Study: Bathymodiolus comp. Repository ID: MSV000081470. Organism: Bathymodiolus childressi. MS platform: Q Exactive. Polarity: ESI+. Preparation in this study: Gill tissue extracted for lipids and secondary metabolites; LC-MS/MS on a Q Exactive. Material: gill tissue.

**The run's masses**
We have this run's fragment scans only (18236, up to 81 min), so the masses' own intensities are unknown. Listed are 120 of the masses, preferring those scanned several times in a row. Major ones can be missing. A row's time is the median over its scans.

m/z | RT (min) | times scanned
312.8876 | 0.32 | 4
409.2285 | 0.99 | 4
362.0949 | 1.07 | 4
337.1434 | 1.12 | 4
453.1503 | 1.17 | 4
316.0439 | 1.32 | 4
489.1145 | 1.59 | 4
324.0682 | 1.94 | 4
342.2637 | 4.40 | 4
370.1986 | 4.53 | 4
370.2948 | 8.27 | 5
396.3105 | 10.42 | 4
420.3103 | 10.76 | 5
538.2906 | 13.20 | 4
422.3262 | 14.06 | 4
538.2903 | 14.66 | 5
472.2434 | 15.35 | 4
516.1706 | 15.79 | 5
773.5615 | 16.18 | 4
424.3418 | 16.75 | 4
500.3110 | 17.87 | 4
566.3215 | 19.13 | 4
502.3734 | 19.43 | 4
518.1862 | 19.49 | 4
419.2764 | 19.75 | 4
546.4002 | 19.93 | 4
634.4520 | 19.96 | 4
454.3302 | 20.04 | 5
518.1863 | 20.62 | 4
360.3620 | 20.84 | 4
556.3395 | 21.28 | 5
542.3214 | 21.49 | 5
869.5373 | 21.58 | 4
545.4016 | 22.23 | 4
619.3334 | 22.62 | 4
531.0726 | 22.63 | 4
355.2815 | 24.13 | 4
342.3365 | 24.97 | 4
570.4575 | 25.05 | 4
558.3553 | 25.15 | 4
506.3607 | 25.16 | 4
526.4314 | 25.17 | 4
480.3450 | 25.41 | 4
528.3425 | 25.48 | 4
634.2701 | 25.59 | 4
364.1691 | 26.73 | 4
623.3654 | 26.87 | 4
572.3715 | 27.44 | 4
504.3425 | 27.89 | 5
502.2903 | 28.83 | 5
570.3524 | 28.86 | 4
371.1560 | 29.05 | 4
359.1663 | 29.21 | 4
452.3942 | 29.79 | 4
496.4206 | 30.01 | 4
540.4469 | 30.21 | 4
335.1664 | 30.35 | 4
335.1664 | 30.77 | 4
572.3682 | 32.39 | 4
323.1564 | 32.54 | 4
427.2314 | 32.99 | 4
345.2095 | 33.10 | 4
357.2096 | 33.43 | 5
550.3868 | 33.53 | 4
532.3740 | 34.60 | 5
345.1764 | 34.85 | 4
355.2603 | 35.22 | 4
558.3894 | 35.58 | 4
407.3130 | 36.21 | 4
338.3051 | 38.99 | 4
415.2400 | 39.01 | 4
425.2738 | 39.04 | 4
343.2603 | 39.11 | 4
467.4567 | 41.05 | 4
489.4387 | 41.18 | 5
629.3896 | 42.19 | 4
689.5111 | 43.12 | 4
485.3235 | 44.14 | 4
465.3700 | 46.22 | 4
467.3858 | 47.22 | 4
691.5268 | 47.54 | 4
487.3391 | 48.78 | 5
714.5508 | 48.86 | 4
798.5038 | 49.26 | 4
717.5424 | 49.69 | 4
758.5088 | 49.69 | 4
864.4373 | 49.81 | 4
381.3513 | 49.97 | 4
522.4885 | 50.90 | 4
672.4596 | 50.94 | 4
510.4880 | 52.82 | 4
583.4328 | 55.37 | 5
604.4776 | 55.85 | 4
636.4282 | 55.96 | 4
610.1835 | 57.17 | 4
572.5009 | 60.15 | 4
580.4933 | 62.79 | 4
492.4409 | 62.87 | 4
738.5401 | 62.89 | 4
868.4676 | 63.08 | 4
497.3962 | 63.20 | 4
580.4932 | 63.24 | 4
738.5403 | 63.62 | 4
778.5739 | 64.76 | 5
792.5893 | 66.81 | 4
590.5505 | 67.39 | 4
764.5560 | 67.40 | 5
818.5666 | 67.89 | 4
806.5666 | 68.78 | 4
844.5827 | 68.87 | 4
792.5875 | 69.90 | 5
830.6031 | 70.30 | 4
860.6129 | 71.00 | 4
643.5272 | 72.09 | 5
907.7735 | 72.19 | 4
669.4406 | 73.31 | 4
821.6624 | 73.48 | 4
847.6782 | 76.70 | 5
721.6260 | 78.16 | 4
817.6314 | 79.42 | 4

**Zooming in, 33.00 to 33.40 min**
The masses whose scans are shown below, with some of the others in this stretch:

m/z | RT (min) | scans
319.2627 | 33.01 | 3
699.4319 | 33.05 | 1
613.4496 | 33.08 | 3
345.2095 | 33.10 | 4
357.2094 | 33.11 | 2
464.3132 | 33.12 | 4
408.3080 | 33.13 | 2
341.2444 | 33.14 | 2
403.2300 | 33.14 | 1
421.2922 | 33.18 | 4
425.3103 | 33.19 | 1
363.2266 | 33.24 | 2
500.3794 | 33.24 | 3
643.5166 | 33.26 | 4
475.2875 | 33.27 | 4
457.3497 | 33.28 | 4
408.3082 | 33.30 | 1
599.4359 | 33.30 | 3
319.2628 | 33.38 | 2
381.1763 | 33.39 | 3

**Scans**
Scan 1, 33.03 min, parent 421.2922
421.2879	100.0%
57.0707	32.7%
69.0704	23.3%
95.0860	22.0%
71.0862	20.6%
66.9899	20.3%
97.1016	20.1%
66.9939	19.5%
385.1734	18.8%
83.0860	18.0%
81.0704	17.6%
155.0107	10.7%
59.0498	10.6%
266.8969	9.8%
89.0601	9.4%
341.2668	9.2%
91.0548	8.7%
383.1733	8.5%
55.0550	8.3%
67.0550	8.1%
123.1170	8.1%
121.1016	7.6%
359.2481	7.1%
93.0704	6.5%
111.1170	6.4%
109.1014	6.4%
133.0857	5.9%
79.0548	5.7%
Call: Fragments with one fitting formula: 123.1170 C9H15+, 121.1016 C9H13+, 111.1170 C8H15+, 109.1014 C8H13+, 97.1016 C7H13+, 95.0860 C7H11+, 93.0704 C7H9+, 91.0548 C7H7+, 89.0601 C4H9O2+, 83.0860 C6H11+, 81.0704 C6H9+, 79.0548 C6H7+, 71.0862 C5H11+, 69.0704 C5H9+, 67.0550 C5H7+, 59.0498 C3H7O+.

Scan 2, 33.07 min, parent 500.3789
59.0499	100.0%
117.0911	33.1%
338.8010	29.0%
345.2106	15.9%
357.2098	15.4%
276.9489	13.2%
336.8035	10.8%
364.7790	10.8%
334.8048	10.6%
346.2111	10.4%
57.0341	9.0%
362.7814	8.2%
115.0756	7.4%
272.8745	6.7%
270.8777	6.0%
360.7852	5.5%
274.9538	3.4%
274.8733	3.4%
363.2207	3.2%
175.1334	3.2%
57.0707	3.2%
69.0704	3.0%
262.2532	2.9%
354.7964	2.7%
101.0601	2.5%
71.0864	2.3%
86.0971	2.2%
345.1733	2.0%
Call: PPG (8), CC(O)COC(C)COC(C)COC(C)COC(C)COC(C)COC(C)COC(C)CO or a close isomer (C24H50O9, [M+NH4]+). Confidence 0.94.
Annotated peaks: 57.0341 C3H5O+; 59.0499 C3H7O+; 115.0756 C6H11O2+; 117.0911 C6H13O2+
Chance of each structure for C24H50O9 [M+NH4]+: PPG (8), CC(O)COC(C)COC(C)COC(C)COC(C)COC(C)COC(C)COC(C)CO (35%); CC(O)COC(C)COC(C)COC(C)COCC(C)OCC(C)OCC(C)OCC(C)O (10%); none of these (55%)

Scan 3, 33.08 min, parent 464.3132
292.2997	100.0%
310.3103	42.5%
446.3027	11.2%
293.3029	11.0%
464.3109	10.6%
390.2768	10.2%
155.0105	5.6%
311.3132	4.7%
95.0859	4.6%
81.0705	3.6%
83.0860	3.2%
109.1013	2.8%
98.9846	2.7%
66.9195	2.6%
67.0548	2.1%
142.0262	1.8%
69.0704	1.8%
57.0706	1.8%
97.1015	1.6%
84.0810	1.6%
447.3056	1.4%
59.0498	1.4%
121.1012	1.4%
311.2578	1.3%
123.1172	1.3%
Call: Ion C23H47NO6P+, likely [M+H]+ of C23H46NO6P; structure open. Confidence 0.97. Likely class: Glycerophospholipids.
Annotated peaks: 95.0859 C7H11+; 155.0105 C3H8O5P+; 292.2997 C20H38N+; 310.3103 C20H40NO+; 390.2768 C20H41NO4P+ (C3H6O2 lost); 464.3109 C23H47NO6P+ (precursor)
Chance of each structure for C23H46NO6P [M+H]+: CCCCCC=CCC=CCCCCCCCCNCCOP(=O)(O)OCC(O)CO (in silico) (13%); none of these (87%)

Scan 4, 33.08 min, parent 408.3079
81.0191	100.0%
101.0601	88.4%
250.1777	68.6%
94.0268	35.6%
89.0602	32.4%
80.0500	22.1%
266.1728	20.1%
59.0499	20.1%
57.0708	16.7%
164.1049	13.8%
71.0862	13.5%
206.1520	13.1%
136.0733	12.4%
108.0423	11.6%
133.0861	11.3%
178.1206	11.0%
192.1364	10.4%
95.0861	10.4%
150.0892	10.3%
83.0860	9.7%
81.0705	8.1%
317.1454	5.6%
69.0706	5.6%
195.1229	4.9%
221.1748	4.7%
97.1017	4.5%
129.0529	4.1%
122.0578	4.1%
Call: Fragments with one fitting formula: 133.0861 C6H13O3+, 101.0601 C5H9O2+, 95.0861 C7H11+, 89.0602 C4H9O2+, 83.0860 C6H11+, 81.0705 C6H9+, 80.0500 C5H6N+, 71.0862 C5H11+, 69.0706 C5H9+.

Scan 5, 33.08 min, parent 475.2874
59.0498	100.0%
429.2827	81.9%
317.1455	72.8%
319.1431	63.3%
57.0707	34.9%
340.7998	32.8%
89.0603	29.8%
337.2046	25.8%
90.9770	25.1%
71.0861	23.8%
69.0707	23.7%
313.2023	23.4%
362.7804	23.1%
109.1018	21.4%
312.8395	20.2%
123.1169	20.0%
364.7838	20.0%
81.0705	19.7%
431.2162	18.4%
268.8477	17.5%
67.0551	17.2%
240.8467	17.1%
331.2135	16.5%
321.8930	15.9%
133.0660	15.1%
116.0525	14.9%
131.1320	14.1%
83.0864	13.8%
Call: Losses from the precursor: CH2O2 to 429.2827. Fragments with one fitting formula: 123.1169 C9H15+, 109.1018 C8H13+, 89.0603 C4H9O2+, 81.0705 C6H9+, 71.0861 C5H11+, 59.0498 C3H7O+.

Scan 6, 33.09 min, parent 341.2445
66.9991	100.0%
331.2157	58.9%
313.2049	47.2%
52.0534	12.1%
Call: Ion formula C21H34NaO2+; adduct and structure open. This ion alone may not settle the call.

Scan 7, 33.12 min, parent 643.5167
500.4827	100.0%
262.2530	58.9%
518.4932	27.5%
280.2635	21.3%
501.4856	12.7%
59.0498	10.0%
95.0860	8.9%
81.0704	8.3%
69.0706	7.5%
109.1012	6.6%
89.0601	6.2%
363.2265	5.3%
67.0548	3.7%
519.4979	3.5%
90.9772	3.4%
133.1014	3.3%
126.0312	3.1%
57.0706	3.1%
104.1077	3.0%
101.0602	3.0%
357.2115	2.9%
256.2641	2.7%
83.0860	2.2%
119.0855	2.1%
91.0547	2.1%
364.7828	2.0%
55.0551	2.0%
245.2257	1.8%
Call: Tentatively CCCCCCCCCC=CCCC=CC(O)C(COP(=O)(O)CCN)NC(=O)CCCCCCCCCCCCCCC or a related isomer (C36H71N2O5P, [M+H]+). Confidence 0.52. Likely class: Sphingolipids.
Annotated peaks: 59.0498 C3H7O+; 69.0706 C5H9+; 81.0704 C6H9+; 95.0860 C7H11+; 109.1012 C8H13+; 262.2530 C18H32N+; 280.2635 C18H34NO+; 500.4827 C34H62NO+; 518.4932 C34H64NO2+
Chance of each structure for C36H71N2O5P [M+H]+: CCCCCCCCCC=CCCC=CC(O)C(COP(=O)(O)CCN)NC(=O)CCCCCCCCCCCCCCC (38%); none of these (62%)

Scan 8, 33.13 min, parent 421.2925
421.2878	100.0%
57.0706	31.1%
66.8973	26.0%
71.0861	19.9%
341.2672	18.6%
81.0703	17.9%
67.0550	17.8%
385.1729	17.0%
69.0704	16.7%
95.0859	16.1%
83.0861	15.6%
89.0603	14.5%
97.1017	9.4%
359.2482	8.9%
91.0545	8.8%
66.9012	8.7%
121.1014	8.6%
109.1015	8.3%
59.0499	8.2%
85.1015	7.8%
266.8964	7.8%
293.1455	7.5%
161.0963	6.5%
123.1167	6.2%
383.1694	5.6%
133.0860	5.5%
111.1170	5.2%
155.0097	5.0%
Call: Fragments with one fitting formula: 133.0860 C6H13O3+, 123.1167 C9H15+, 121.1014 C9H13+, 111.1170 C8H15+, 109.1015 C8H13+, 97.1017 C7H13+, 95.0859 C7H11+, 91.0545 C7H7+, 89.0603 C4H9O2+, 85.1015 C6H13+, 83.0861 C6H11+, 81.0703 C6H9+, 71.0861 C5H11+, 69.0704 C5H9+, 67.0550 C5H7+.

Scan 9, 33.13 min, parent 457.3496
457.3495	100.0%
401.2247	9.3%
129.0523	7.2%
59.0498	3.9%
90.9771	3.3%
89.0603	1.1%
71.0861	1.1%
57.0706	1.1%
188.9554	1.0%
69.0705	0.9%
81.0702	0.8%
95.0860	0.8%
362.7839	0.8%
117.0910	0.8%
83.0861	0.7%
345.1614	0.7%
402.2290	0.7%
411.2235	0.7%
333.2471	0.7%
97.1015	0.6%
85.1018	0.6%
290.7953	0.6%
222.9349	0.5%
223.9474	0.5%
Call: Fragments with one fitting formula: 117.0910 C6H13O2+, 97.1015 C7H13+, 95.0860 C7H11+, 89.0603 C4H9O2+, 85.1018 C6H13+, 83.0861 C6H11+, 81.0702 C6H9+, 71.0861 C5H11+, 69.0705 C5H9+, 59.0498 C3H7O+.

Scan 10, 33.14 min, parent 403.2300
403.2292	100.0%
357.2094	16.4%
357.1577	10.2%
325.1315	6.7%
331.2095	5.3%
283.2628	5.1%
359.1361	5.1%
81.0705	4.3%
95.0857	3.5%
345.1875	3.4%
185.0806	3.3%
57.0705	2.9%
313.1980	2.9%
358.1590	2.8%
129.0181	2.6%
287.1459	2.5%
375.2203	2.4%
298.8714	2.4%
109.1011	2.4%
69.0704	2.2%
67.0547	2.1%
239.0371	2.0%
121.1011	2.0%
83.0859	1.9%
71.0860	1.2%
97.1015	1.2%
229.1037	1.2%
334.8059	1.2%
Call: Fragments with one fitting formula: 121.1011 C9H13+, 109.1011 C8H13+, 97.1015 C7H13+, 95.0857 C7H11+, 83.0859 C6H11+, 81.0705 C6H9+, 71.0860 C5H11+, 69.0704 C5H9+, 67.0547 C5H7+, 57.0705 C4H9+.

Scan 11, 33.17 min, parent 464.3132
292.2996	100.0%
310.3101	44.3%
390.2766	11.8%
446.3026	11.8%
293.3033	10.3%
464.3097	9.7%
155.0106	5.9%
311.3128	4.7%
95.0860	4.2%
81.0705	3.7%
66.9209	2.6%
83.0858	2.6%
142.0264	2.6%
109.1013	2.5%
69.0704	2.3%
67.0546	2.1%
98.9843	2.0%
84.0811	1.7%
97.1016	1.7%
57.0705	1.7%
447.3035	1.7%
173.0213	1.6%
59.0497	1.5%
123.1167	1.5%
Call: Ion C23H47NO6P+, likely [M+H]+ of C23H46NO6P; structure open.

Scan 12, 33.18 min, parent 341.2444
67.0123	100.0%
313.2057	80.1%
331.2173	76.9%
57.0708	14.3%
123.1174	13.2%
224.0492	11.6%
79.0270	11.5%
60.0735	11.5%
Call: Ion formula C21H34NaO2+; adduct and structure open. This ion alone may not settle the call.

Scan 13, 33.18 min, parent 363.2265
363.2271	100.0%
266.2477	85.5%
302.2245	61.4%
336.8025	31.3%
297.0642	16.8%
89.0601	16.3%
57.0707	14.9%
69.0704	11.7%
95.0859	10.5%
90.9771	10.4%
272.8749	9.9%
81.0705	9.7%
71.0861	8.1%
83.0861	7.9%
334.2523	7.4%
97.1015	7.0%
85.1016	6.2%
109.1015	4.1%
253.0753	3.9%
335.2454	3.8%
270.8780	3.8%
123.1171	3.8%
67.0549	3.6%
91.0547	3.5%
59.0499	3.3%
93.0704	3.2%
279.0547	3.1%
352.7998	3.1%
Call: Fragments with one fitting formula: 97.1015 C7H13+, 95.0859 C7H11+, 89.0601 C4H9O2+, 85.1016 C6H13+, 83.0861 C6H11+, 81.0705 C6H9+, 71.0861 C5H11+, 69.0704 C5H9+.

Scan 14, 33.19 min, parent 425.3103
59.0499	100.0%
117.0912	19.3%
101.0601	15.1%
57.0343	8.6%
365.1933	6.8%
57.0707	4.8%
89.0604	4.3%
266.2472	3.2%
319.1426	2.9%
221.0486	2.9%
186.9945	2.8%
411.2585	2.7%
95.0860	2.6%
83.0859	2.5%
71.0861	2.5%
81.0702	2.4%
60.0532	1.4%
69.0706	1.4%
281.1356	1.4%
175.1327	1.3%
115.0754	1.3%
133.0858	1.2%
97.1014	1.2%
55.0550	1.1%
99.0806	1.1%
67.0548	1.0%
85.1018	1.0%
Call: [M+H]+ of C21H44O8, probably PPG (7), CC(O)COC(C)COC(C)COC(C)COC(C)COC(C)COC(C)CO. Confidence 0.71.
Annotated peaks: 57.0343 C3H5O+; 57.0707 C4H9+; 59.0499 C3H7O+; 89.0604 C4H9O2+ from *COC(C)CO; 101.0601 C5H9O2+; 117.0912 C6H13O2+
Chance of each structure for C21H44O8 [M+H]+: PPG (7), CC(O)COC(C)COC(C)COC(C)COC(C)COC(C)COC(C)CO (71%); none of these (29%)

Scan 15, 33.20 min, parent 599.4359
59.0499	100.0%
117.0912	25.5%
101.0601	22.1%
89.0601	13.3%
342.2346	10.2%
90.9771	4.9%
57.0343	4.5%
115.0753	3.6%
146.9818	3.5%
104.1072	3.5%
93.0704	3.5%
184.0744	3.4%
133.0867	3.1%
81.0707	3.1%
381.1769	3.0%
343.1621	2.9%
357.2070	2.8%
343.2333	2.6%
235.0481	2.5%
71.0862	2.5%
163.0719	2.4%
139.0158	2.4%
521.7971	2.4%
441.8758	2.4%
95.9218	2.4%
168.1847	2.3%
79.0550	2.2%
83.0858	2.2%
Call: Tentatively CC(O)COC(C)COC(C)COC(C)COC(C)COCC(C)OCC(C)OCC(C)OCC(C)OCC(C)O or a related isomer (C30H62O11, [M+H]+). Confidence 0.52.
Annotated peaks: 57.0343 C3H5O+; 59.0499 C3H7O+; 89.0601 C4H9O2+; 101.0601 C5H9O2+; 117.0912 C6H13O2+

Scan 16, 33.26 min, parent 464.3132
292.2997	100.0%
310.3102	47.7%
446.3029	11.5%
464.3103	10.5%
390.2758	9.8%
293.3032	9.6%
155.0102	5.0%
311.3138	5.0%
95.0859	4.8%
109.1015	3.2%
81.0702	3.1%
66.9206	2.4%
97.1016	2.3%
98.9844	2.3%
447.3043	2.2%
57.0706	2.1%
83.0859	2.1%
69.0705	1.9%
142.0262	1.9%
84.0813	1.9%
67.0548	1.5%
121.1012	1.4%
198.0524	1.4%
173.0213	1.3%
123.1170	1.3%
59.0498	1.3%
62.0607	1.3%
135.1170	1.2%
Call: Ion C23H47NO6P+, likely [M+H]+ of C23H46NO6P; structure open.

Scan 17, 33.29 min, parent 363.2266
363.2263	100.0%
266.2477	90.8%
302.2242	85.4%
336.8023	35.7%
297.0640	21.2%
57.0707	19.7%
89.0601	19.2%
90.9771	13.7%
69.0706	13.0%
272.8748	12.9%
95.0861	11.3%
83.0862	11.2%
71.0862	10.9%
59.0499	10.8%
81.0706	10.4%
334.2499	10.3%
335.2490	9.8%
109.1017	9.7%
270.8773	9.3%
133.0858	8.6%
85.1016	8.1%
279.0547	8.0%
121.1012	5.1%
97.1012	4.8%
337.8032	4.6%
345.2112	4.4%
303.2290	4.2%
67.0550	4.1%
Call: Fragments with one fitting formula: 133.0858 C6H13O3+, 121.1012 C9H13+, 109.1017 C8H13+, 97.1012 C7H13+, 95.0861 C7H11+, 89.0601 C4H9O2+, 85.1016 C6H13+, 83.0862 C6H11+, 81.0706 C6H9+, 71.0862 C5H11+.

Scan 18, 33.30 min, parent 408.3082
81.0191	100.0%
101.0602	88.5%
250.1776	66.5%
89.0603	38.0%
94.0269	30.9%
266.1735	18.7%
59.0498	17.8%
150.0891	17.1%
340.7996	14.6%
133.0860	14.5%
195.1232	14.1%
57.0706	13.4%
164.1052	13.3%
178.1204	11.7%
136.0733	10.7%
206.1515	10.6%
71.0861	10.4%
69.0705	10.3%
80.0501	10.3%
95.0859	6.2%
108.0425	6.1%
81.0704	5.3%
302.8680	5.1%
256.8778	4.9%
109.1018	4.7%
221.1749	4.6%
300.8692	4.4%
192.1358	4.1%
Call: Fragments with one fitting formula: 133.0860 C6H13O3+, 101.0602 C5H9O2+, 95.0859 C7H11+, 89.0603 C4H9O2+, 81.0704 C6H9+, 80.0501 C5H6N+, 71.0861 C5H11+, 69.0705 C5H9+, 59.0498 C3H7O+.

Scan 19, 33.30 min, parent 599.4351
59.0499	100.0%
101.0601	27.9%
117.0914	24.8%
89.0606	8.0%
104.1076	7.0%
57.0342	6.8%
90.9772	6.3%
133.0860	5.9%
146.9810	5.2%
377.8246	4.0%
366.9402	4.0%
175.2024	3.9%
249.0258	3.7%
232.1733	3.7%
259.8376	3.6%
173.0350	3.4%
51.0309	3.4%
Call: Tentatively CC(O)COC(C)COC(C)COC(C)COC(C)COCC(C)OCC(C)OCC(C)OCC(C)OCC(C)O or a related isomer (C30H62O11, [M+H]+). Confidence 0.52.
Annotated peaks: 57.0342 C3H5O+; 59.0499 C3H7O+; 89.0606 C4H9O2+; 101.0601 C5H9O2+; 117.0914 C6H13O2+; 133.0860 C6H13O3+

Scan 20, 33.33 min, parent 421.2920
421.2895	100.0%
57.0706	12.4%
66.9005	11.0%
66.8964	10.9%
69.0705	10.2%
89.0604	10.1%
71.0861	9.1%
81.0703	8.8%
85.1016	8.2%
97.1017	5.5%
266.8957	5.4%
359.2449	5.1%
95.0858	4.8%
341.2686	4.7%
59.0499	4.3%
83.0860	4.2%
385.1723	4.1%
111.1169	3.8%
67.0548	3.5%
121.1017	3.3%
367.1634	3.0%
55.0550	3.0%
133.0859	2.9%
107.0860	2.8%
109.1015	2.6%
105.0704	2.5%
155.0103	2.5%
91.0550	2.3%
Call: Fragments with one fitting formula: 133.0859 C6H13O3+, 121.1017 C9H13+, 111.1169 C8H15+, 109.1015 C8H13+, 107.0860 C8H11+, 105.0704 C8H9+, 97.1017 C7H13+, 95.0858 C7H11+, 91.0550 C7H7+, 89.0604 C4H9O2+, 85.1016 C6H13+, 83.0860 C6H11+, 81.0703 C6H9+, 71.0861 C5H11+, 69.0705 C5H9+, 67.0548 C5H7+, 57.0706 C4H9+.

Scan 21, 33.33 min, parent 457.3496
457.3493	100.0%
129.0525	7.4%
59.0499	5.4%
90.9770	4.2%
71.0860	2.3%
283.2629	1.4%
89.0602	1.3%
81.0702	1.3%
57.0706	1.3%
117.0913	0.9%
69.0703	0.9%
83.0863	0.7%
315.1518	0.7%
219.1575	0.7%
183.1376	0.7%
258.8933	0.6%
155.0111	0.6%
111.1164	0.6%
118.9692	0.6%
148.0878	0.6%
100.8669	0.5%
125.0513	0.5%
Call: Fragments with one fitting formula: 148.0878 C8H10N3+, 117.0913 C6H13O2+, 89.0602 C4H9O2+, 83.0863 C6H11+, 81.0702 C6H9+, 71.0860 C5H11+, 69.0703 C5H9+.

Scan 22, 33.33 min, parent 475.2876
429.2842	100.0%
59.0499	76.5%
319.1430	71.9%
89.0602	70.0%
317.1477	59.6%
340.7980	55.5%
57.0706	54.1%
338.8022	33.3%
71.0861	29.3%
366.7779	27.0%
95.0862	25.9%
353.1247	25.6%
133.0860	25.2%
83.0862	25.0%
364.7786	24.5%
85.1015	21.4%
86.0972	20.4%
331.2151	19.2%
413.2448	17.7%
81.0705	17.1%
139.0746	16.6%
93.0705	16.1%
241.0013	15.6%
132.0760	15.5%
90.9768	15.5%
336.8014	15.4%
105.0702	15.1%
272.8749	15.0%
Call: Losses from the precursor: CH2O2 to 429.2842. Fragments with one fitting formula: 133.0860 C6H13O3+, 105.0702 C8H9+, 95.0862 C7H11+, 93.0705 C7H9+, 89.0602 C4H9O2+, 86.0972 C5H12N+, 85.1015 C6H13+, 83.0862 C6H11+, 81.0705 C6H9+, 71.0861 C5H11+.

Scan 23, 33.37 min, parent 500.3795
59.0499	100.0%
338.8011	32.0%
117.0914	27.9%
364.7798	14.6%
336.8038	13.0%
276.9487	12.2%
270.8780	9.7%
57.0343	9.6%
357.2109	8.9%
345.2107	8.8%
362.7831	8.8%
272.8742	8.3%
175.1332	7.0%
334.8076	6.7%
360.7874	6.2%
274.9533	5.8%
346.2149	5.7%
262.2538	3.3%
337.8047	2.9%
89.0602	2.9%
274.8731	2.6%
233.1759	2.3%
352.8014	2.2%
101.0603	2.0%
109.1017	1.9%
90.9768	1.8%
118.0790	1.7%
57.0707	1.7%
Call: PPG (8), CC(O)COC(C)COC(C)COC(C)COC(C)COC(C)COC(C)COC(C)CO or a close isomer (C24H50O9, [M+NH4]+). Confidence 0.95. Likely class: Organooxygen compounds.
Annotated peaks: 57.0343 C3H5O+; 59.0499 C3H7O+; 117.0914 C6H13O2+; 175.1332 C9H19O3+
Chance of each structure for C24H50O9 [M+NH4]+: PPG (8), CC(O)COC(C)COC(C)COC(C)COC(C)COC(C)COC(C)COC(C)CO (35%); CC(O)COC(C)COC(C)COC(C)COCC(C)OCC(C)OCC(C)OCC(C)O (10%); none of these (55%)

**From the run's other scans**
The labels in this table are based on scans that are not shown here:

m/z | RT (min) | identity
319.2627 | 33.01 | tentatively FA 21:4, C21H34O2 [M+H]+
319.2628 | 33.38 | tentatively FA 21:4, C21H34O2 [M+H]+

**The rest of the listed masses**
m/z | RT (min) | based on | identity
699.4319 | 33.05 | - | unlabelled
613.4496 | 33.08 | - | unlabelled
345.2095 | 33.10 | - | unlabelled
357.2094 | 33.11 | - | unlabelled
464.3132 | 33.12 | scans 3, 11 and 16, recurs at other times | probably C23H46NO6P [M+H]+ (perhaps background, or a peak's tail)
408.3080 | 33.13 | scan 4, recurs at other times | unlabelled (perhaps background, or a peak's tail)
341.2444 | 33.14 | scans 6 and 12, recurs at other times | probably C21H34NaO2+ (perhaps background, or a peak's tail)
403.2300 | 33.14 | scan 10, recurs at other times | unlabelled (perhaps background, or a peak's tail)
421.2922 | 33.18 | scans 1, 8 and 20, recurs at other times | unlabelled (perhaps background, or a peak's tail)
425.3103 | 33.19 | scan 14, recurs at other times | likely PPG (7), C21H44O8 [M+H]+, usually a lab contaminant (perhaps background, or a peak's tail)
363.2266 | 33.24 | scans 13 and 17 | unlabelled
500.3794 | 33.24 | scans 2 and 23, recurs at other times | PPG (8) or an isomer, C24H50O9 [M+NH4]+, usually a lab contaminant (perhaps background, or a peak's tail)
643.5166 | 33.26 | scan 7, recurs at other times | tentatively CCCCCCCCCC=CCCC=CC(O)C(COP(=O)(O)CCN)NC(=O)CCCCCCCCCCCCCCC or an isomer, C36H71N2O5P [M+H]+ (perhaps background, or a peak's tail)
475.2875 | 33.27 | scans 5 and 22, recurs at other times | unlabelled (perhaps background, or a peak's tail)
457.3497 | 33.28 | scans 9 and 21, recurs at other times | unlabelled (perhaps background, or a peak's tail)
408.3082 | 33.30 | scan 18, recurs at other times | unlabelled (perhaps background, or a peak's tail)
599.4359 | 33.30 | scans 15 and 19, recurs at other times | tentatively CC(O)COC(C)COC(C)COC(C)COC(C)COCC(C)OCC(C)OCC(C)OCC(C)OCC(C)O or an isomer, C30H62O11 [M+H]+, usually a lab contaminant (perhaps background, or a peak's tail)
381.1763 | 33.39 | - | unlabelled